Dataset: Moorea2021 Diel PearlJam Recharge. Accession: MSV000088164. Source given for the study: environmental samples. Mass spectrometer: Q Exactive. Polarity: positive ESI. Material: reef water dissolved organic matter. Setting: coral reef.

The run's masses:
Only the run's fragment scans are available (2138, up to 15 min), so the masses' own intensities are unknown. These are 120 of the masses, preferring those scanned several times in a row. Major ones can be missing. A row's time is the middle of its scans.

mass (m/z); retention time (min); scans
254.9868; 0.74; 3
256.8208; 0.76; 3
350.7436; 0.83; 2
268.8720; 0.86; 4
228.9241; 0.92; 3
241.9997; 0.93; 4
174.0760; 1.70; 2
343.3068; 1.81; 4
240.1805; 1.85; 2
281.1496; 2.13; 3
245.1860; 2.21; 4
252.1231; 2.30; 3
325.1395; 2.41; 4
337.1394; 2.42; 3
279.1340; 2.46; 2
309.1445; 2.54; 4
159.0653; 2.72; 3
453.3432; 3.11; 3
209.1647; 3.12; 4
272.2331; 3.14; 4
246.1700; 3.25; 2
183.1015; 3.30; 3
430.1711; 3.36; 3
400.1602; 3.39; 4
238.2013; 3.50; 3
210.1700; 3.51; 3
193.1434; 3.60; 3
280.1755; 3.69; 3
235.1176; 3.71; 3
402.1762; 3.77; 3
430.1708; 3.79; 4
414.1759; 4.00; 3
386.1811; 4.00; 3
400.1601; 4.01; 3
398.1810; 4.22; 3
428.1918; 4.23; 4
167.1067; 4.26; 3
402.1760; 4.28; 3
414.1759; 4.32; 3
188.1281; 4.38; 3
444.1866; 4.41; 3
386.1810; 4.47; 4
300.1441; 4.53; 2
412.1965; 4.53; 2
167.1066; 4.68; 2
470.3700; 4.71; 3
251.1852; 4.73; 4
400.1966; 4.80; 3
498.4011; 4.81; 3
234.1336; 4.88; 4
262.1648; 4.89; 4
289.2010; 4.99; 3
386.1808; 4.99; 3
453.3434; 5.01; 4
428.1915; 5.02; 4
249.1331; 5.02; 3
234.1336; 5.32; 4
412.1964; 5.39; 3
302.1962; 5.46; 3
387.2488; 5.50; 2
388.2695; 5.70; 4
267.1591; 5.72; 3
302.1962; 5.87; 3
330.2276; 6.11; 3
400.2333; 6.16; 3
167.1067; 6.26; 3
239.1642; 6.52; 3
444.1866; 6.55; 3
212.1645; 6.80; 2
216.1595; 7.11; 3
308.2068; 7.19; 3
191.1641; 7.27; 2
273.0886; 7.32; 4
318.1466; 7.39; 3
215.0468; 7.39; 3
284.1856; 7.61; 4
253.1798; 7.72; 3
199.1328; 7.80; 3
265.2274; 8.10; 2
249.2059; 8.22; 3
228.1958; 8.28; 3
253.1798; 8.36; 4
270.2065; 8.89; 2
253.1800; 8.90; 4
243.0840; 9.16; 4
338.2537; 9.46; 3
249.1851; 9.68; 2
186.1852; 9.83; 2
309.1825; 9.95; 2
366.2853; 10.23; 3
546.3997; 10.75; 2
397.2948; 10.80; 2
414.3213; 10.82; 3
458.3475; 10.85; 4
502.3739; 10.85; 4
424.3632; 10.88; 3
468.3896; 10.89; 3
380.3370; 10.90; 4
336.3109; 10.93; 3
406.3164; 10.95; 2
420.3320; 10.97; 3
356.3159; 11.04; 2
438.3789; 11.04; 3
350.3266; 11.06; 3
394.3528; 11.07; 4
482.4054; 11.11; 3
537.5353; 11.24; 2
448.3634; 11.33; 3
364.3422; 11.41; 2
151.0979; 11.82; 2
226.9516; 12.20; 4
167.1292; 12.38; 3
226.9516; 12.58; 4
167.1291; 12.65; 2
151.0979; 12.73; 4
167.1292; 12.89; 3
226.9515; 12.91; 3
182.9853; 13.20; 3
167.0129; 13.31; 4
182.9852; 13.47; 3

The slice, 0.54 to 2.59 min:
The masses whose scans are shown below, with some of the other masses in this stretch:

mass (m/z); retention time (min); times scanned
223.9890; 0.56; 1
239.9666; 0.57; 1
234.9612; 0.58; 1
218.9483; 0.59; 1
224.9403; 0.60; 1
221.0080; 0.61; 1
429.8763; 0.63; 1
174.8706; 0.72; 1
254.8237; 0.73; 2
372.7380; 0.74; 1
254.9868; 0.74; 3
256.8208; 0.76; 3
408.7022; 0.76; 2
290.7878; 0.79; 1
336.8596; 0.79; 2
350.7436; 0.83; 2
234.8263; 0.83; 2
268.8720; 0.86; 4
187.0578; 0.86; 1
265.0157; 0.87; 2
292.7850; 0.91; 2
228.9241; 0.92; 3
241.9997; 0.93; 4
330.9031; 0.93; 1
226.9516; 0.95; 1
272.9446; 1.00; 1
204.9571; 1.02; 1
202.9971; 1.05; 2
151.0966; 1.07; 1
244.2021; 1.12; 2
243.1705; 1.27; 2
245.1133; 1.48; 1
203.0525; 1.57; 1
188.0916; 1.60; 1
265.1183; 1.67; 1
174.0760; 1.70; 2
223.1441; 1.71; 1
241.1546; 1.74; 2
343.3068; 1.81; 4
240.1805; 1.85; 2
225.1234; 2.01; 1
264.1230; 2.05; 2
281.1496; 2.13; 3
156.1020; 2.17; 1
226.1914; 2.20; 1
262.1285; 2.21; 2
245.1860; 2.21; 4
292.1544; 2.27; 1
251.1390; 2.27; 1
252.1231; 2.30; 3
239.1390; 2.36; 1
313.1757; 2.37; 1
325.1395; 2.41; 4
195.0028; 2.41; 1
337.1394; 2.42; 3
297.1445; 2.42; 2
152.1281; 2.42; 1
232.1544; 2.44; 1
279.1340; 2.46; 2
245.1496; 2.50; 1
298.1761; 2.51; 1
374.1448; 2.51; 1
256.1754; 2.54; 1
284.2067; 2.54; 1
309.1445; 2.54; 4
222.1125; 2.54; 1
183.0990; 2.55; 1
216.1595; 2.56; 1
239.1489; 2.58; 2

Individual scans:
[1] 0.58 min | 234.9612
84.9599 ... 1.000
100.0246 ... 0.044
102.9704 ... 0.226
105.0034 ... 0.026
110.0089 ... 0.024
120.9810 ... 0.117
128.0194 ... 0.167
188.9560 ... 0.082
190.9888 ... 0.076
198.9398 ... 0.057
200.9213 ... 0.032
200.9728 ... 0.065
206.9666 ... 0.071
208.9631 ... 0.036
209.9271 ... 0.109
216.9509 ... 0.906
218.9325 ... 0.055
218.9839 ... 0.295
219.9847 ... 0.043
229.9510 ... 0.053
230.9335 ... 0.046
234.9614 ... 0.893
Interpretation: Reads as inorganic or metal-containing ion. Confidence 0.80.

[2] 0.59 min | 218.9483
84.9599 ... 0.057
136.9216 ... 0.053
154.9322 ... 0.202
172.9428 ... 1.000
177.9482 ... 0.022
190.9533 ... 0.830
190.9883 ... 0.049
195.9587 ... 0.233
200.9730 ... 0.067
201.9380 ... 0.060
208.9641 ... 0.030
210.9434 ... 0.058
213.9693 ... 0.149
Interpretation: Reads as inorganic or metal-containing ion. Confidence 0.80.

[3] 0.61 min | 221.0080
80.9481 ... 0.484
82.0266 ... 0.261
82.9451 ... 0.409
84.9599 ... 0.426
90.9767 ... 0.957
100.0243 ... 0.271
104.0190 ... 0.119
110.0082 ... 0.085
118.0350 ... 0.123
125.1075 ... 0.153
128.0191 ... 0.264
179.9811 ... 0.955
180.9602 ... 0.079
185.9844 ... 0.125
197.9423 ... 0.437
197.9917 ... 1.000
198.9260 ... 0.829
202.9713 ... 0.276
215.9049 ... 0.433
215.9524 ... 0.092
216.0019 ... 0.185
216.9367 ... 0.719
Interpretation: Reads as inorganic or metal-containing ion. Confidence 0.65.

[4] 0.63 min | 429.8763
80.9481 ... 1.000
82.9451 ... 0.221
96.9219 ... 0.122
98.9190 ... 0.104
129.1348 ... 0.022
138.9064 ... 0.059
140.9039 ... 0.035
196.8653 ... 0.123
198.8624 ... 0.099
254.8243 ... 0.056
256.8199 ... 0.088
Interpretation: Reads as inorganic or metal-containing ion. Confidence 0.80.

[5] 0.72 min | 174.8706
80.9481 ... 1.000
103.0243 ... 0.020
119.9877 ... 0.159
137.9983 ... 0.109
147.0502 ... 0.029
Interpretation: Reads as inorganic or metal-containing ion. Confidence 0.80.

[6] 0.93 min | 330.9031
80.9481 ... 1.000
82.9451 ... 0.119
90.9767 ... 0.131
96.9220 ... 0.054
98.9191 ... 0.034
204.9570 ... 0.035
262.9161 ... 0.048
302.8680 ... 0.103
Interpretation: Reads as inorganic or metal-containing ion. Confidence 0.80.

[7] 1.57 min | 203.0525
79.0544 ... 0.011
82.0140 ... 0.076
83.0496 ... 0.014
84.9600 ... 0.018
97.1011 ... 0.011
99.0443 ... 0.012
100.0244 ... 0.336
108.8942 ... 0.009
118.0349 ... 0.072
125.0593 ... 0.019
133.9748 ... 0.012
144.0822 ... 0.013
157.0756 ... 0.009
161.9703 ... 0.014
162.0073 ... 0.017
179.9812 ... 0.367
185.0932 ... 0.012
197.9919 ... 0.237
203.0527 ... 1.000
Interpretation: Best ion formula, uncertain: C6H12NaO6+. The call may need more than this one scan.

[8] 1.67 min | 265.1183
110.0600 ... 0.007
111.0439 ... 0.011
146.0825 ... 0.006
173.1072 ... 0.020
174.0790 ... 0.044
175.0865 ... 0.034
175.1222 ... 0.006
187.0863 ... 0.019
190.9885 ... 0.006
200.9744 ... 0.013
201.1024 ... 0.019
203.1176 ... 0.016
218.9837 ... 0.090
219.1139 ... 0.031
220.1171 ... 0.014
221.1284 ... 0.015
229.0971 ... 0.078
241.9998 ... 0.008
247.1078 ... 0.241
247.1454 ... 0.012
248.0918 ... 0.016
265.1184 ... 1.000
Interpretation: Ion C13H17N2O4+, likely [M+H]+ of C13H16N2O4; structure open. This scan alone may not settle the call. Confidence 0.80.
Peak assignments:
  111.0439: C6H7O2+ (C7H10N2O2 lost)
  173.1072: C11H13N2+ (C2H4O4 lost)
  174.0790: C10H10N2O+•
  175.0865: C10H11N2O+ (C3H6O3 lost)
  187.0863: C11H11N2O+ (C2H6O3 lost)
  201.1024: C12H13N2O+ (CH2O2 + H2O lost)
  203.1176: C12H15N2O+ (CH2O3 lost)
  219.1139: C12H15N2O2+ (CH2O2 lost)
  221.1284: C12H17N2O2+ (CO2 lost)
  229.0971: C13H13N2O2+ (2 H2O lost)
  247.1078: C13H15N2O3+ (H2O lost)
  248.0918: C13H14NO4+ (NH3 lost)
  265.1184: C13H17N2O4+ precursor

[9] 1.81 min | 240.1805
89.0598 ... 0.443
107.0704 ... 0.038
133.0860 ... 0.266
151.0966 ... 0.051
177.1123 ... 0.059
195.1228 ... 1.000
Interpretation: [M+NH4]+ of C10H22O5, probably 3,6,9,12-Tetraoxatetradecan-1-ol, CCOCCOCCOCCOCCO. Confidence 0.73.
Structure candidates for C10H22O5 [M+NH4]+, most likely first:
  73% 3,6,9,12-Tetraoxatetradecan-1-ol, CCOCCOCCOCCOCCO
  27% none of these
Peak assignments:
  89.0598: C4H9O2+
  151.0966: C6H15O4+ (*OCCOCCOCCO)
  177.1123: C8H17O4+
  195.1228: C8H19O5+ (C2H7N lost)

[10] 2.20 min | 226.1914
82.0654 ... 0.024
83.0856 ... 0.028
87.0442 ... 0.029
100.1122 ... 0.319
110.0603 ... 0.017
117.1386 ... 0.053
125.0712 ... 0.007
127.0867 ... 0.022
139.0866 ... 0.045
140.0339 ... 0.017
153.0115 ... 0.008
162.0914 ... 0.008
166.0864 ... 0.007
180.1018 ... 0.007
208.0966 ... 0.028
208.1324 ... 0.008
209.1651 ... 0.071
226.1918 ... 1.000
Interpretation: Ion C12H24N3O+, likely [M+H]+ of C12H23N3O; structure open. Confidence 0.87.
Peak assignments:
  82.0654: C5H8N+ (C7H16N2O lost)
  83.0856: C6H11+ (C6H13N3O lost)
  100.1122: C6H14N+ (C6H10N2O lost)
  110.0603: C6H8NO+ (C6H16N2 lost)
  117.1386: C6H17N2+ (C6H7NO lost)
  127.0867: C6H11N2O+ (C6H13N lost)
  139.0866: C7H11N2O+ (C5H13N lost)
  209.1651: C12H21N2O+ (NH3 lost)
  226.1918: C12H24N3O+ precursor

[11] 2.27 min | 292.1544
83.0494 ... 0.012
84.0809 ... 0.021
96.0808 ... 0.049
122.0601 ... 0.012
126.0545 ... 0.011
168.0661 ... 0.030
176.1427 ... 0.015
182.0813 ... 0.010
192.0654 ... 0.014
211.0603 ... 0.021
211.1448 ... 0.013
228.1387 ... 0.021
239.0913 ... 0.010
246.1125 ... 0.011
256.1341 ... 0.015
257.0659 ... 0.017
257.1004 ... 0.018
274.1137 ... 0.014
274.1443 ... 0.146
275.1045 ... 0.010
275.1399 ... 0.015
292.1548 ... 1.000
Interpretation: Ion C16H22NO4+, likely [M+H]+ of C16H21NO4; structure open. Confidence 0.86.
Structure candidates for C16H21NO4 [M+H]+, most likely first:
  10% O=C1CC2CC3C(=O)C4(O)N5CCCC13C4(C2)C(O)CC5
  90% none of these
Peak assignments:
  83.0494: C5H7O+
  84.0809: C5H10N+
  96.0808: C6H10N+ (C10H12O4 lost)
  122.0601: C7H8NO+ (C9H14O3 lost)
  126.0545: C6H8NO2+ (C10H14O2 lost)
  168.0661: C8H10NO3+ (C8H12O lost)
  176.1427: C12H18N+ (C4H4O4 lost)
  182.0813: C9H12NO3+ (C7H10O lost)
  192.0654: C10H10NO3+ (C6H12O lost)
  228.1387: C15H18NO+ (CH2O2 + H2O lost)
  246.1125: C14H16NO3+ (C2H6O lost)
  256.1341: C16H18NO2+ (2 H2O lost)
  274.1443: C16H20NO3+ (H2O lost)
  292.1548: C16H22NO4+ precursor

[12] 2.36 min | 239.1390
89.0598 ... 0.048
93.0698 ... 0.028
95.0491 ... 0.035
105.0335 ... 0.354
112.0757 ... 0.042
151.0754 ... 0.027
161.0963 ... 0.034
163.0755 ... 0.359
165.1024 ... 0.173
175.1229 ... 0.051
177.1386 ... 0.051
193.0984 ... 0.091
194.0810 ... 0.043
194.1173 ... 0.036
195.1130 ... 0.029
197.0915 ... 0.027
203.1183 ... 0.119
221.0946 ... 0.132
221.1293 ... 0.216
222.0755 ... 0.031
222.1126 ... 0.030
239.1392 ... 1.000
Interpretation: The ion is C12H19N2O3+. Confidence 0.99.
Peak assignments:
  93.0698: C7H9+ (C5H10N2O3 lost)
  95.0491: C6H7O+ (C6H12N2O2 lost)
  105.0335: C7H5O+ (C5H14N2O2 lost)
  112.0757: C6H10NO+ (C6H9NO2 lost)
  151.0754: C9H11O2+ (C3H8N2O lost)
  161.0963: C11H13O+ (CH6N2O2 lost)
  163.0755: C10H11O2+ (C2H8N2O lost)
  165.1024: C9H13N2O+ (C3H6O2 lost)
  175.1229: C11H15N2+ (CH2O2 + H2O lost)
  177.1386: C11H17N2+ (CH2O3 lost)
  194.0810: C10H12NO3+ (C2H7N lost)
  194.1173: C11H16NO2+ (CH3NO lost)
  195.1130: C10H15N2O2+ (C2H4O lost)
  197.0915: C9H13N2O3+ (C3H6 lost)
  203.1183: C12H15N2O+ (2 H2O lost)
  221.1293: C12H17N2O2+ (H2O lost)
  222.1126: C12H16NO3+ (NH3 lost)
  239.1392: C12H19N2O3+ precursor

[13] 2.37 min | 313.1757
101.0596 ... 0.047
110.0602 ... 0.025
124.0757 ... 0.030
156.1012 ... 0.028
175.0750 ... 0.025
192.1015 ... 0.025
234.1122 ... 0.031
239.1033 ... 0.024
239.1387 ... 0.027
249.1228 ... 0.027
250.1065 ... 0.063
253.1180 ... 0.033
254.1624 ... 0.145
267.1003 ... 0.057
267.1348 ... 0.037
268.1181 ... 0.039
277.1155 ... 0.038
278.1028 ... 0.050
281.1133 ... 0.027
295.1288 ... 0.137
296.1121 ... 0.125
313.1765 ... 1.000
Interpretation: Best ion formula, uncertain: C15H25N2O5+. Confidence 0.75.
Peak assignments:
  101.0596: C5H9O2+
  110.0602: C6H8NO+
  124.0757: C7H10NO+ (C8H15NO4 lost)
  156.1012: C8H14NO2+ (C7H11NO3 lost)
  192.1015: C11H14NO2+ (C4H11NO3 lost)
  234.1122: C13H16NO3+
  239.1033: C11H15N2O4+ (C4H10O lost)
  239.1387: C12H19N2O3+ (C3H6O2 lost)
  249.1228: C13H17N2O3+
  253.1180: C12H17N2O4+ (C3H8O lost)
  254.1624: C13H22N2O3+•
  267.1348: C13H19N2O4+ (C2H6O lost)
  268.1181: C13H18NO5+ (C2H7N lost)
  313.1765: C15H25N2O5+ precursor

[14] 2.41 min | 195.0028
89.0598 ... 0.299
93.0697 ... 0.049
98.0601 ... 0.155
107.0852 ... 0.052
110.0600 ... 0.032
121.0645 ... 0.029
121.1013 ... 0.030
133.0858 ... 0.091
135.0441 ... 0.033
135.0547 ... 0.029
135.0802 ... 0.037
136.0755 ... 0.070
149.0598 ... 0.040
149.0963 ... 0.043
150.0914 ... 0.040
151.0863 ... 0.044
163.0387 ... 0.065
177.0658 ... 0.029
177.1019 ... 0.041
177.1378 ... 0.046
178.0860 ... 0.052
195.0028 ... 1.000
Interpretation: Unknown.

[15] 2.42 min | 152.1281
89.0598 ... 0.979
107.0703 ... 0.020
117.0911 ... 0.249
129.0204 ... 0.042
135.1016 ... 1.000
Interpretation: [M+NH4]+ of C6H14O3, probably 2-(2-Ethoxyethoxy)ethanol, CCOCCOCCO. Confidence 0.77.
Structure candidates for C6H14O3 [M+NH4]+, most likely first:
  77% 2-(2-Ethoxyethoxy)ethanol, CCOCCOCCO
  23% none of these
Peak assignments:
  89.0598: C4H9O2+
  117.0911: C6H13O2+ (H2O + NH3 lost)
  135.1016: C6H15O3+ (NH3 lost)

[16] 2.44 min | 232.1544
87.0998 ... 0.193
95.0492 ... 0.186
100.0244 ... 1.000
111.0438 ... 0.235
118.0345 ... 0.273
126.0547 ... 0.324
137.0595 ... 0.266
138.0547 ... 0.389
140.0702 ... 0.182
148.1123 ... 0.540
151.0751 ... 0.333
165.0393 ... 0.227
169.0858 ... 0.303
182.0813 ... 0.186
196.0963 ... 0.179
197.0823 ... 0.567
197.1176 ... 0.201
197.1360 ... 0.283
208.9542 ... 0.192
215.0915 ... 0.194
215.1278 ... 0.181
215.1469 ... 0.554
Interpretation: Best ion formula, uncertain: C11H22NO4+. This scan alone may not settle the call.

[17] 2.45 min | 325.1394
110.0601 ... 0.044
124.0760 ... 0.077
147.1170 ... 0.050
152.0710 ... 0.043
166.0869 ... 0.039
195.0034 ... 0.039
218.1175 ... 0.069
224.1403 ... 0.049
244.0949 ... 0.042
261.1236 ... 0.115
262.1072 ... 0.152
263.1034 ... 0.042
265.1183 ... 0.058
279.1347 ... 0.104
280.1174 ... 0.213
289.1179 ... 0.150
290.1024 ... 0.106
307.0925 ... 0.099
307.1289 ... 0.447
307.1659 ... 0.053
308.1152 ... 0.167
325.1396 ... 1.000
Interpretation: Ion C15H21N2O6+, likely [M+H]+ of C15H20N2O6; structure open. Confidence 0.77.
Peak assignments:
  110.0601: C6H8NO+
  124.0760: C7H10NO+
  147.1170: C11H15+ (C4H6N2O6 lost)
  152.0710: C8H10NO2+ (C7H11NO4 lost)
  166.0869: C9H12NO2+ (C6H9NO4 lost)
  218.1175: C13H16NO2+ (C2H5NO4 lost)
  224.1403: C13H20O3+•
  261.1236: C14H17N2O3+ (CH2O2 + H2O lost)
  262.1072: C14H16NO4+ (CH5NO2 lost)
  263.1034: C13H15N2O4+ (C2H6O2 lost)
  265.1183: C13H17N2O4+ (C2H4O2 lost)
  279.1347: C14H19N2O4+ (CH2O2 lost)
  280.1174: C14H18NO5+ (CH3NO lost)
  289.1179: C15H17N2O4+ (2 H2O lost)
  290.1024: C15H16NO5+ (H2O + NH3 lost)
  307.1289: C15H19N2O5+ (H2O lost)
  325.1396: C15H21N2O6+ precursor

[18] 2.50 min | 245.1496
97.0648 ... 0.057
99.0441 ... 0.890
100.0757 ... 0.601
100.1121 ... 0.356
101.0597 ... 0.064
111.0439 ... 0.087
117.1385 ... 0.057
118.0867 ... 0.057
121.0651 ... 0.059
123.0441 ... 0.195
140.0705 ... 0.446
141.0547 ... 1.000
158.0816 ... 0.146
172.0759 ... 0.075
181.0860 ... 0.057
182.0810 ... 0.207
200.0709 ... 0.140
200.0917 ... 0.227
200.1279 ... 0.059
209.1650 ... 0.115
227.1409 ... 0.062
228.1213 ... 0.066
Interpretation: The ion is C11H21N2O4+. Confidence 0.99.
Peak assignments:
  97.0648: C6H9O+ (C5H12N2O3 lost)
  99.0441: C5H7O2+ (C6H14N2O2 lost)
  100.0757: C5H10NO+ (C6H11NO3 lost)
  100.1121: C6H14N+ (C5H7NO4 lost)
  101.0597: C5H9O2+ (C6H12N2O2 lost)
  111.0439: C6H7O2+ (C5H14N2O2 lost)
  117.1385: C6H17N2+ (C5H4O4 lost)
  118.0867: C5H12NO2+ (C6H9NO2 lost)
  121.0651: C8H9O+
  123.0441: C7H7O2+
  140.0705: C7H10NO2+ (C4H11NO2 lost)
  141.0547: C7H9O3+ (C4H12N2O lost)
  158.0816: C7H12NO3+ (C4H9NO lost)
  181.0860: C10H13O3+
  182.0810: C9H12NO3+
  200.0917: C9H14NO4+ (C2H7N lost)
  200.1279: C10H18NO3+ (CH3NO lost)

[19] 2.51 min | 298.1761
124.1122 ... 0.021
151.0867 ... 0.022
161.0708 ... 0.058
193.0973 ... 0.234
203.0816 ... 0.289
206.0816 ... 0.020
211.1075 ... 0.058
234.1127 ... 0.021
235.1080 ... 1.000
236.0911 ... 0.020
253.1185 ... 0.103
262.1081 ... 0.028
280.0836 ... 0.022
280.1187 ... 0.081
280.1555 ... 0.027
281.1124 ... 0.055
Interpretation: Best ion formula, uncertain: C14H24N3O4+. Confidence 0.84.
Peak assignments:
  161.0708: C9H9N2O+
  193.0973: C10H13N2O2+ (C4H11NO2 lost)
  203.0816: C11H11N2O2+
  211.1075: C10H15N2O3+ (C4H9NO lost)
  235.1080: C12H15N2O3+
  253.1185: C12H17N2O4+ (C2H7N lost)

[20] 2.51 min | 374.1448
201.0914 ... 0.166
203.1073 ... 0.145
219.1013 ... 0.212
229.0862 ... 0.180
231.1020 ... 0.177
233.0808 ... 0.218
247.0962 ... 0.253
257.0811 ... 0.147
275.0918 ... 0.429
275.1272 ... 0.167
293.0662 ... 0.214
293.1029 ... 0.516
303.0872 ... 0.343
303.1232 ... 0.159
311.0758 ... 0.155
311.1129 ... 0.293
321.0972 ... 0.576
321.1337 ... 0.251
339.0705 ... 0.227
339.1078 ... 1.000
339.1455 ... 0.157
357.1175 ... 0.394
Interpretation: Ion C16H24NO9+, likely [M+NH4]+ of C16H20O9; structure open. Confidence 0.98.
Peak assignments:
  201.0914: C13H13O2+
  203.1073: C13H15O2+ (C3H9NO7 lost)
  219.1013: C13H15O3+ (C3H9NO6 lost)
  229.0862: C14H13O3+
  231.1020: C14H15O3+
  233.0808: C13H13O4+
  247.0962: C14H15O4+
  257.0811: C15H13O4+
  275.0918: C15H15O5+
  293.0662: C14H13O7+
  293.1029: C15H17O6+
  303.0872: C16H15O6+
  311.0758: C14H15O8+
  311.1129: C15H19O7+ (CH5NO2 lost)
  321.0972: C16H17O7+ (2 H2O + NH3 lost)
  339.1078: C16H19O8+ (H2O + NH3 lost)
  357.1175: C16H21O9+ (NH3 lost)

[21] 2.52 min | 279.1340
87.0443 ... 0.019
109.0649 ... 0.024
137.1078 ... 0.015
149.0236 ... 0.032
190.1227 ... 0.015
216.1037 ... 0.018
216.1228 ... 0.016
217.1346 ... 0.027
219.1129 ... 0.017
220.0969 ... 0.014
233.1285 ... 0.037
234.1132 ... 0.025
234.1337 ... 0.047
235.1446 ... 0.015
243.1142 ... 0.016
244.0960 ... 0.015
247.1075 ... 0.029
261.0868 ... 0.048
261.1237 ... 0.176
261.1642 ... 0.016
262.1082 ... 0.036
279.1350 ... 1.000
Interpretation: The ion is C14H19N2O4+. Confidence 0.95.
Peak assignments:
  87.0443: C4H7O2+ (C10H12N2O2 lost)
  109.0649: C7H9O+ (C7H10N2O3 lost)
  137.1078: C8H13N2+ (C6H6O4 lost)
  149.0236: C8H5O3+ (C6H14N2O lost)
  190.1227: C12H16NO+ (C2H3NO3 lost)
  217.1346: C13H17N2O+ (CH2O3 lost)
  219.1129: C12H15N2O2+ (C2H4O2 lost)
  220.0969: C12H14NO3+ (C2H5NO lost)
  233.1285: C13H17N2O2+ (CH2O2 lost)
  234.1132: C13H16NO3+ (CH3NO lost)
  235.1446: C13H19N2O2+ (CO2 lost)
  244.0960: C14H14NO3+ (H2O + NH3 lost)
  247.1075: C13H15N2O3+ (CH4O lost)
  261.1237: C14H17N2O3+ (H2O lost)
  262.1082: C14H16NO4+ (NH3 lost)
  279.1350: C14H19N2O4+ precursor

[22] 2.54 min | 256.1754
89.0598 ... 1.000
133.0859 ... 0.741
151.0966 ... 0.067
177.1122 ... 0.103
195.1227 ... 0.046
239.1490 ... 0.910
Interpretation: Best structure, with high confidence: pentaethylene glycol, OCCOCCOCCOCCOCCO (C10H22O6, [M+NH4]+). Confidence 0.91.
Structure candidates for C10H22O6 [M+NH4]+, most likely first:
  91% pentaethylene glycol, OCCOCCOCCOCCOCCO
  9% none of these
Peak assignments:
  89.0598: C4H9O2+ (*CCOCCO)
  133.0859: C6H13O3+ (*CCOCCOCCO)
  151.0966: C6H15O4+ (*OCCOCCOCCO)
  177.1122: C8H17O4+ (*CCOCCOCCOCCO)
  195.1227: C8H19O5+ (*OCCOCCOCCOCCO)
  239.1490: C10H23O6+ (NH3 lost)

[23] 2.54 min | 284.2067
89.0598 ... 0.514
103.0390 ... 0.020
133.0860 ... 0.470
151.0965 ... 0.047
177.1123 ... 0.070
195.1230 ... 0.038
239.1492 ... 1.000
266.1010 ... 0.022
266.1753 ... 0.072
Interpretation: Tentatively 3,6,9,12,15-Pentaoxaheptadecan-1-ol, CCOCCOCCOCCOCCOCCO (C12H26O6, [M+NH4]+). Confidence 0.54.
Structure candidates for C12H26O6 [M+NH4]+, most likely first:
  54% 3,6,9,12,15-Pentaoxaheptadecan-1-ol, CCOCCOCCOCCOCCOCCO
  46% none of these
Peak assignments:
  89.0598: C4H9O2+
  133.0860: C6H13O3+
  151.0965: C6H15O4+ (C6H15NO2 lost)
  239.1492: C10H23O6+ (C2H7N lost)

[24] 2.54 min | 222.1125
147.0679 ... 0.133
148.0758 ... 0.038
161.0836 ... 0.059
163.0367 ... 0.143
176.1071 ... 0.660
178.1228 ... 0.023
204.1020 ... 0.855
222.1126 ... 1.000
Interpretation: Ion C12H16NO3+, likely [M+H]+ of C12H15NO3; structure open. Confidence 0.91.
Peak assignments:
  147.0679: C9H9NO+•
  148.0758: C9H10NO+ (C3H6O2 lost)
  176.1071: C11H14NO+ (CH2O2 lost)
  204.1020: C12H14NO2+ (H2O lost)
  222.1126: C12H16NO3+ precursor

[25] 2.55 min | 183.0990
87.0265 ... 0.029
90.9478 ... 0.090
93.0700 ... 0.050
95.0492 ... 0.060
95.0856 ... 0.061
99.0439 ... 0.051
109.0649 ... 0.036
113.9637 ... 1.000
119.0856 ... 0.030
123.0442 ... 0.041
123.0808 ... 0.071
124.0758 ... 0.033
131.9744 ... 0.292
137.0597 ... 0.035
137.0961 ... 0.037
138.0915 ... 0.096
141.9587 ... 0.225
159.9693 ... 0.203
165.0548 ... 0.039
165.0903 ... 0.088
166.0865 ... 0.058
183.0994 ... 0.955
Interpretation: Best ion formula, uncertain: C6H11N6O+. The call may need more than this one scan. Much of the strong signal is not assigned to this ion.

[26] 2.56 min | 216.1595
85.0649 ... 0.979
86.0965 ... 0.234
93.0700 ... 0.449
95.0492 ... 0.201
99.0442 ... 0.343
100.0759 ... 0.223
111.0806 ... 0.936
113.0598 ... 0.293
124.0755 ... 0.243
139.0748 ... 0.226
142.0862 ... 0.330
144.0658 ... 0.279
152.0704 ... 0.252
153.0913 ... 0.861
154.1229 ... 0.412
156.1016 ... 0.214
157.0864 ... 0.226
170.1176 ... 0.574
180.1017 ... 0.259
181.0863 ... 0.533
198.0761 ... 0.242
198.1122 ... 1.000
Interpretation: Ion C11H22NO3+, likely [M+H]+ of C11H21NO3; structure open. Confidence 0.83.
Peak assignments:
  85.0649: C5H9O+ (C6H13NO2 lost)
  86.0965: C5H12N+ (C6H10O3 lost)
  93.0700: C7H9+
  95.0492: C6H7O+
  99.0442: C5H7O2+ (C6H15NO lost)
  100.0759: C5H10NO+ (C6H12O2 lost)
  111.0806: C7H11O+ (C4H11NO2 lost)
  113.0598: C6H9O2+ (C5H13NO lost)
  139.0748: C8H11O2+
  142.0862: C7H12NO2+ (C4H10O lost)
  144.0658: C6H10NO3+ (C5H12 lost)
  153.0913: C9H13O2+
  154.1229: C9H16NO+ (C2H6O2 lost)
  156.1016: C8H14NO2+ (C3H8O lost)
  157.0864: C8H13O3+ (C3H9N lost)
  170.1176: C9H16NO2+ (C2H6O lost)

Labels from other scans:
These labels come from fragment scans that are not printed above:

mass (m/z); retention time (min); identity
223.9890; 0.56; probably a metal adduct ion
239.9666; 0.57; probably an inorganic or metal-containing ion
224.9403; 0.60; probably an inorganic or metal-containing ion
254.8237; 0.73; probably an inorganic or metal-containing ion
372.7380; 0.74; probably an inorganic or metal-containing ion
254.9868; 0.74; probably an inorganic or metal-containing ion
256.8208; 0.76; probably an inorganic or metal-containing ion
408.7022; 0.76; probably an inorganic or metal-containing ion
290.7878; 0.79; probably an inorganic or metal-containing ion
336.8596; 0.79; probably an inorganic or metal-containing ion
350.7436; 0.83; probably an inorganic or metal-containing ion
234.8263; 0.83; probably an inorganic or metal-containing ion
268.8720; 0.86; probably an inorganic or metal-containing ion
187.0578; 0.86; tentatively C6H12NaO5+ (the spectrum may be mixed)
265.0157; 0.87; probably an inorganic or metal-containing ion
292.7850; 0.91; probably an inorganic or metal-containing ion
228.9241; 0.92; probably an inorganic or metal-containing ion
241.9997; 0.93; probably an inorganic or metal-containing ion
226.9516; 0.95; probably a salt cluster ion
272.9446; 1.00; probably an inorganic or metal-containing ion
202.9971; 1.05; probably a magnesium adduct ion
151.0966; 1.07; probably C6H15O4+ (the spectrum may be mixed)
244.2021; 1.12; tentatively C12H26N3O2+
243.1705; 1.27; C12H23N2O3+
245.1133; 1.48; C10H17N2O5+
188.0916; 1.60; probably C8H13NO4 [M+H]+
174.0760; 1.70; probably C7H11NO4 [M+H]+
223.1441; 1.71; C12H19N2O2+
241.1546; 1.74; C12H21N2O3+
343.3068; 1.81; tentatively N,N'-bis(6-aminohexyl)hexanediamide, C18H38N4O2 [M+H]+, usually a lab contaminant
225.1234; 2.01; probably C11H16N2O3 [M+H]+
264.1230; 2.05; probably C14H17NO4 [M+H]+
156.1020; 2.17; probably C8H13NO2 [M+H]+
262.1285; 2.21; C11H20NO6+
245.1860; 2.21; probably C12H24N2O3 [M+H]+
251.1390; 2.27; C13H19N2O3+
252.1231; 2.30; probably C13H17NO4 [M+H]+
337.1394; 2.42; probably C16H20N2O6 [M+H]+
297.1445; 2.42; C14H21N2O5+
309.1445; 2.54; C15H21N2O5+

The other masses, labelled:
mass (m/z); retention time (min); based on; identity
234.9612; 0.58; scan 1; probably an inorganic or metal-containing ion
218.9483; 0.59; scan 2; probably an inorganic or metal-containing ion
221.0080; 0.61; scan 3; probably an inorganic or metal-containing ion
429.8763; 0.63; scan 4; probably an inorganic or metal-containing ion
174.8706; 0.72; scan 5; probably an inorganic or metal-containing ion
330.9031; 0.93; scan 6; probably an inorganic or metal-containing ion
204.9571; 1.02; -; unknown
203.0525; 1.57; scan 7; tentatively C6H12NaO6+
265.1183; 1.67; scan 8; probably C13H16N2O4 [M+H]+
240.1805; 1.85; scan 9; likely 3,6,9,12-Tetraoxatetradecan-1-ol, C10H22O5 [M+NH4]+, usually a lab contaminant
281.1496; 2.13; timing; probably [M+NH4]+ of the molecule that gives 264.1230 (C14H17NO4)
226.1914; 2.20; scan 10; probably C12H23N3O [M+H]+
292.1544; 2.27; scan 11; probably C16H21NO4 [M+H]+
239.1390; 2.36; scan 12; C12H19N2O3+
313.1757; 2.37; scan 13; tentatively C15H25N2O5+
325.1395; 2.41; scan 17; probably C15H20N2O6 [M+H]+
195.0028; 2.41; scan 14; unknown
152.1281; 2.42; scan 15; likely 2-(2-Ethoxyethoxy)ethanol, C6H14O3 [M+NH4]+, usually a lab contaminant
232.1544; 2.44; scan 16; tentatively C11H22NO4+
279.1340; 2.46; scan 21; C14H19N2O4+
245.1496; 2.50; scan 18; C11H21N2O4+
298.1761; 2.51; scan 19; tentatively C14H24N3O4+
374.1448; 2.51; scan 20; probably C16H20O9 [M+NH4]+
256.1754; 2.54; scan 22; pentaethylene glycol, C10H22O6 [M+NH4]+, usually a lab contaminant
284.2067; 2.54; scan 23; tentatively 3,6,9,12,15-Pentaoxaheptadecan-1-ol, C12H26O6 [M+NH4]+, usually a lab contaminant
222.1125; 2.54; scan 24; probably C12H15NO3 [M+H]+
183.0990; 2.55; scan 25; tentatively C6H11N6O+ (the spectrum may be mixed)
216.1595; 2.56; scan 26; probably C11H21NO3 [M+H]+
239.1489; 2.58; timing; probably [M+H]+ of the molecule that gives 256.1754 (pentaethylene glycol), usually a lab contaminant

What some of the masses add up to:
- At 2.05 min, 2 masses probably come from one molecule, C14H17NO4: 264.1230 [M+H]+ and 281.1496 [M+NH4]+.
- At 2.54 min, 2 masses probably come from one molecule, pentaethylene glycol (C10H22O6), usually a lab contaminant: 256.1754 [M+NH4]+ and 239.1489 [M+H]+.